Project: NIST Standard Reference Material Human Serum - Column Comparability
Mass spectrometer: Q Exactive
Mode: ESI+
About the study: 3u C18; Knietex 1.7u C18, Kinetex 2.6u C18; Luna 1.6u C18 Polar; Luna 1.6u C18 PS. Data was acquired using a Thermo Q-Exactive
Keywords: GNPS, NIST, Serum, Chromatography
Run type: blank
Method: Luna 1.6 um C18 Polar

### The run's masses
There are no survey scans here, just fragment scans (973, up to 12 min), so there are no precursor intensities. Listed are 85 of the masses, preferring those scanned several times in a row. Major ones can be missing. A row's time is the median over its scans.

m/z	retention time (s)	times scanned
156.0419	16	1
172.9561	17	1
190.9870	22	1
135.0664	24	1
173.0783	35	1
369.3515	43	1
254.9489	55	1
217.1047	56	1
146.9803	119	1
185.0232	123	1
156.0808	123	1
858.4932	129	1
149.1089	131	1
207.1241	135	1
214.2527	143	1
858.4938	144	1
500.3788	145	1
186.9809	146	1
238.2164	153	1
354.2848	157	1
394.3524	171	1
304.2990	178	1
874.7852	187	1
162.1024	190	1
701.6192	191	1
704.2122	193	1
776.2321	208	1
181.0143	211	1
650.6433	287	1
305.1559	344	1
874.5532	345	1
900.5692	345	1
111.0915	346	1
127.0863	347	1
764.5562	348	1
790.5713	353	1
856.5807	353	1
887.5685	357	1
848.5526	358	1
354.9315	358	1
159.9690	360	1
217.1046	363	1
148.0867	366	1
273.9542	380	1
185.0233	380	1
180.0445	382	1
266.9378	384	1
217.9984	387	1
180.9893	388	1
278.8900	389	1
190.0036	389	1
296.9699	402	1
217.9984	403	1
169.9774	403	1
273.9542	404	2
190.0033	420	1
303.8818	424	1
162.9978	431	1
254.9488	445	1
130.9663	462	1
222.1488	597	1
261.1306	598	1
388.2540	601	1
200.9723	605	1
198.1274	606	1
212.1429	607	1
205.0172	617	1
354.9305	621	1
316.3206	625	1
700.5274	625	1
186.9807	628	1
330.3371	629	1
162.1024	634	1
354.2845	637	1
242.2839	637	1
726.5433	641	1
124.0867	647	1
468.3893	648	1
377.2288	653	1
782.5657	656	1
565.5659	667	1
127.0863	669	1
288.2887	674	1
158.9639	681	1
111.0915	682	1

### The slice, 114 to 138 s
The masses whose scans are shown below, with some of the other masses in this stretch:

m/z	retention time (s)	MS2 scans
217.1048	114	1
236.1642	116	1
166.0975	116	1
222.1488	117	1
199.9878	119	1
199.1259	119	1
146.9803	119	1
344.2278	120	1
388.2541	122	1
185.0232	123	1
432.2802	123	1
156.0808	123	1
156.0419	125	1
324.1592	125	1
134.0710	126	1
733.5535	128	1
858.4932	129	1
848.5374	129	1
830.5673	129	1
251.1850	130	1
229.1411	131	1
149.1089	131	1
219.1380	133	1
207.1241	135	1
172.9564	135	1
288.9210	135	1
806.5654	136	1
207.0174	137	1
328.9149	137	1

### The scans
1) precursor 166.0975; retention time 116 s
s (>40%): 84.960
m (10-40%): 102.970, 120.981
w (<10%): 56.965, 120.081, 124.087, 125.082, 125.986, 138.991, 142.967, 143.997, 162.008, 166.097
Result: Best ion formula, uncertain: C8H12N3O+. This spectrum alone may not be enough to confirm it. Much of the strong signal is not assigned to this ion.

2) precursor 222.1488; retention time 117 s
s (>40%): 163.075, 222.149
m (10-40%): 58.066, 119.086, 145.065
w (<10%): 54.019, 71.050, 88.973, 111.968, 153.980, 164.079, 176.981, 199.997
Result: Best ion formula, uncertain: C13H20NO2+.
Assigned peaks: 58.066: C3H8N+; 119.086: C9H11+; 145.065: C10H9O+; 163.075: C10H11O2+ (C3H9N lost); 222.149: precursor

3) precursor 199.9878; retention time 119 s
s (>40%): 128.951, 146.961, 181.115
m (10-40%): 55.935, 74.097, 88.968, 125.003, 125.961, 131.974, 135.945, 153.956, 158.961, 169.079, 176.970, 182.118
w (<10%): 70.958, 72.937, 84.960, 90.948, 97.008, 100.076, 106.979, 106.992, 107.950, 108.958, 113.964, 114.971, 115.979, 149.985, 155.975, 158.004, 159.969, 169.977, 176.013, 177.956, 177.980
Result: Likely inorganic or metal-containing ion.

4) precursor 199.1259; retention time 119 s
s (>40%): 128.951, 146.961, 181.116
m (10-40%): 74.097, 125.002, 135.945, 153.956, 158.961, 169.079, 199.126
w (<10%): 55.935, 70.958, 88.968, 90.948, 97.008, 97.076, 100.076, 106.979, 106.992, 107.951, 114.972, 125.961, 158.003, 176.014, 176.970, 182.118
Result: Mass differences fit H2O to 181.116.

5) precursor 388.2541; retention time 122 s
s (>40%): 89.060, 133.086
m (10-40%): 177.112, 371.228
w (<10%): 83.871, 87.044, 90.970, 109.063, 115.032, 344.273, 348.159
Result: Tentatively Octaethylene glycol, OCCOCCOCCOCCOCCOCCOCCOCCO (C16H34O9, [M+NH4]+). Class: Organooxygen compounds.
Assigned peaks: 89.060: C4H9O2+; 133.086: C6H13O3+; 177.112: C8H17O4+; 371.228: C16H35O9+ (NH3 lost)
Structure candidates for C16H34O9 [M+NH4]+, most likely first: Octaethylene glycol, OCCOCCOCCOCCOCCOCCOCCOCCO, p=0.53; other, p=0.47

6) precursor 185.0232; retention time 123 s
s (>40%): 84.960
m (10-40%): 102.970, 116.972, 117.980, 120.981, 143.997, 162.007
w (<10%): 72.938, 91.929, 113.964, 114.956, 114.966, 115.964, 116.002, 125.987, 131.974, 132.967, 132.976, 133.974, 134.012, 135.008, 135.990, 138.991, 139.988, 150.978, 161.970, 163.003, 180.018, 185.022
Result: Likely inorganic or metal-containing ion.

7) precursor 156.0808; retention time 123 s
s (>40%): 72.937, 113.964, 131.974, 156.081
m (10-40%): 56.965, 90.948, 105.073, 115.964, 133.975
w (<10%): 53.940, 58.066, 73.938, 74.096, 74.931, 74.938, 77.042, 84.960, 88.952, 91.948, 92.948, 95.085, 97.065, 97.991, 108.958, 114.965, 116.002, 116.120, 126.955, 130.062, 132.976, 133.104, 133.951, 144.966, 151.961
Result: Likely inorganic or metal-containing ion.

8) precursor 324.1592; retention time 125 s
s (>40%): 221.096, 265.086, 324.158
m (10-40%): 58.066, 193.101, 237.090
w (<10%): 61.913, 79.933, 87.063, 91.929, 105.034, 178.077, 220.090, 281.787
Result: The ion is C20H22NO3+.
Assigned peaks: 58.066: C3H8N+; 105.034: C7H5O+; 193.101: C15H13+; 221.096: C16H13O+; 237.090: C16H13O2+ (C4H9NO lost); 265.086: C17H13O3+ (C3H9N lost); 324.158: precursor

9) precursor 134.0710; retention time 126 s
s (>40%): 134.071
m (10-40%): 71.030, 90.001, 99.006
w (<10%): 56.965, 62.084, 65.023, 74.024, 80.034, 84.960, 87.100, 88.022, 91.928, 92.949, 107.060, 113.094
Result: Best ion formula, uncertain: C7H8N3+. This spectrum alone may not be enough to confirm it.

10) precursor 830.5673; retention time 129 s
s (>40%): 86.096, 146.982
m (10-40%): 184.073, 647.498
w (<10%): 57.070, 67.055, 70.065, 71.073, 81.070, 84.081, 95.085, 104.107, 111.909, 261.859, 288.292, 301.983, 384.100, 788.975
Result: Likely formula C46H82NO8P ([M+Na]+, ion C46H82NNaO8P+). Class: Glycerophospholipids.
Assigned peaks: 57.070: C4H9+; 67.055: C5H7+; 70.065: C4H8N+; 81.070: C6H9+; 84.081: C5H10N+; 86.096: C5H12N+; 95.085: C7H11+; 104.107: C5H14NO+; 146.982: C2H5NaO4P+

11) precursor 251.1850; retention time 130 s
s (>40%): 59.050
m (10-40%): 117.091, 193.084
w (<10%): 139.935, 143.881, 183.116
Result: [M+H]+ of C12H26O5; a weak lead is Tetrapropylene glycol, CC(O)COC(C)COC(C)COC(C)CO or something close to it. Class: Organooxygen compounds.
Assigned peaks: 59.050: C3H7O+; 117.091: C6H13O2+
Structure candidates for C12H26O5 [M+H]+, most likely first: Tetrapropylene glycol, CC(O)COC(C)COC(C)COC(C)CO, p=0.31; CC(O)COC(C)COCC(C)OCC(C)O, p=0.06; 1-[2-[2-(2-hydroxypropoxy)propoxy]propoxy]propan-2-ol, CC(O)COCC(C)OCC(C)OCC(C)O, p=0.05; CC(O)COCC(C)OC(C)COCC(C)O, p=0.05; 3-[3-[3-(3-hydroxypropoxy)propoxy]propoxy]propan-1-ol, OCCCOCCCOCCCOCCCO, p=0.05; other, p=0.48

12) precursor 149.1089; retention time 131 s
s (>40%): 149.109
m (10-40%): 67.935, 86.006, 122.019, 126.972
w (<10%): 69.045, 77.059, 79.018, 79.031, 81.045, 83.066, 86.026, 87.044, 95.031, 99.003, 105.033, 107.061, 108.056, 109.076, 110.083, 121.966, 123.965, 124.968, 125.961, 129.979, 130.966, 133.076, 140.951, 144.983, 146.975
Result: Unknown.

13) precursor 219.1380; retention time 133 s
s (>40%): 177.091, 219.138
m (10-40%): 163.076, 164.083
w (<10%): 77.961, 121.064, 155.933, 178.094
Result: The ion is C14H19O2+.
Assigned peaks: 121.064: C8H9O+ (C6H10O lost); 163.076: C10H11O2+ (C4H8 lost); 164.083: C10H12O2+•; 177.091: C11H13O2+ (C3H6 lost); 219.138: precursor
Structure candidates for C14H18O2 [M+H]+, most likely first: 2,2,7,7-tetramethyl-3,6-dihydrofuro[3,2-g][1]benzofuran, CC1(C)Cc2ccc3c(c2O1)OC(C)(C)C3, p=0.19; 2,2-dimethyl-7-(2-methylprop-2-enoxy)-3H-1-benzofuran, C=C(C)COc1cccc2c1OC(C)(C)C2, p=0.17; other, p=0.64

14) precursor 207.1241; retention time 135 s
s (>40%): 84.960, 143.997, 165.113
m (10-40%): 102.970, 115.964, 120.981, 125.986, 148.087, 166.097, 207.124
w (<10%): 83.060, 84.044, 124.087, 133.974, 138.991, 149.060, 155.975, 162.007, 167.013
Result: Best ion formula, uncertain: C10H15N4O+. This spectrum alone may not be enough to confirm it. Much of the strong signal is not assigned to this ion.

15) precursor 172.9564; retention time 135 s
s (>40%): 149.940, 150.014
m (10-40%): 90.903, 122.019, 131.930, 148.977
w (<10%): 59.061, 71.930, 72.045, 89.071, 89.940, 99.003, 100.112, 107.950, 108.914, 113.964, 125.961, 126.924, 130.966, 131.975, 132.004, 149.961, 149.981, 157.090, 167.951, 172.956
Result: Likely inorganic or metal-containing ion.

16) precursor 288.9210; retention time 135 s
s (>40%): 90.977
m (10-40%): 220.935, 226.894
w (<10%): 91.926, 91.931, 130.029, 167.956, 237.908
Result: Likely inorganic or metal-containing ion.

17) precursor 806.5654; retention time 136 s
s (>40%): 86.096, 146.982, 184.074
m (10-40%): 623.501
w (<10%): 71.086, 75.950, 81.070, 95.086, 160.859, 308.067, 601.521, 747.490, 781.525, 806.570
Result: Best ion formula, uncertain: C44H82NNaO8P+. Class: Glycerophospholipids.
Assigned peaks: 71.086: C5H11+; 81.070: C6H9+; 86.096: C5H12N+; 95.086: C7H11+; 146.982: C2H5NaO4P+; 601.521: C39H69O4+; 747.490: C41H73NaO8P+ (C3H9N lost); 806.570: precursor

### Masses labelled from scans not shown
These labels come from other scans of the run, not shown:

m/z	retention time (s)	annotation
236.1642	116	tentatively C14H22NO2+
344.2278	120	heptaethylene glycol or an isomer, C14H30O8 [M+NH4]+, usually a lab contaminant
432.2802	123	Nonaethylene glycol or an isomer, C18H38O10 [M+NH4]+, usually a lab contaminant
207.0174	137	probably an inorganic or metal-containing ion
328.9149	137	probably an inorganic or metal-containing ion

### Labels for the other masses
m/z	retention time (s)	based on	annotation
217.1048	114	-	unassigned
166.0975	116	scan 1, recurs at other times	tentatively C8H12N3O+ (the spectrum may be mixed) (perhaps background, or a peak's tail)
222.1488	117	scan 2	tentatively C13H20NO2+
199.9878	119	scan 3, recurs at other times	probably an inorganic or metal-containing ion (perhaps background, or a peak's tail)
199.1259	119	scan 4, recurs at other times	unassigned (perhaps background, or a peak's tail)
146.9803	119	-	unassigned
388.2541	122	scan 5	tentatively Octaethylene glycol, C16H34O9 [M+NH4]+, usually a lab contaminant
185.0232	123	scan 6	probably an inorganic or metal-containing ion
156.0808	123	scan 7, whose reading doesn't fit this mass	unassigned
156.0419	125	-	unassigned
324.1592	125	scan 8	C20H22NO3+
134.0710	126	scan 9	tentatively C7H8N3+
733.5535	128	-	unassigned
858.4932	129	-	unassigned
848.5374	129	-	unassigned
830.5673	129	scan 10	probably C46H82NO8P [M+Na]+
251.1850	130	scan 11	tentatively Tetrapropylene glycol or an isomer, C12H26O5 [M+H]+, usually a lab contaminant
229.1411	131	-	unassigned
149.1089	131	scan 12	unassigned
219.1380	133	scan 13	C14H19O2+
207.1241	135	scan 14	tentatively C10H15N4O+ (the spectrum may be mixed)
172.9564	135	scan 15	probably an inorganic or metal-containing ion
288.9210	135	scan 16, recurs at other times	probably an inorganic or metal-containing ion (perhaps background, or a peak's tail)
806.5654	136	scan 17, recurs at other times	tentatively C44H82NNaO8P+ (perhaps background, or a peak's tail)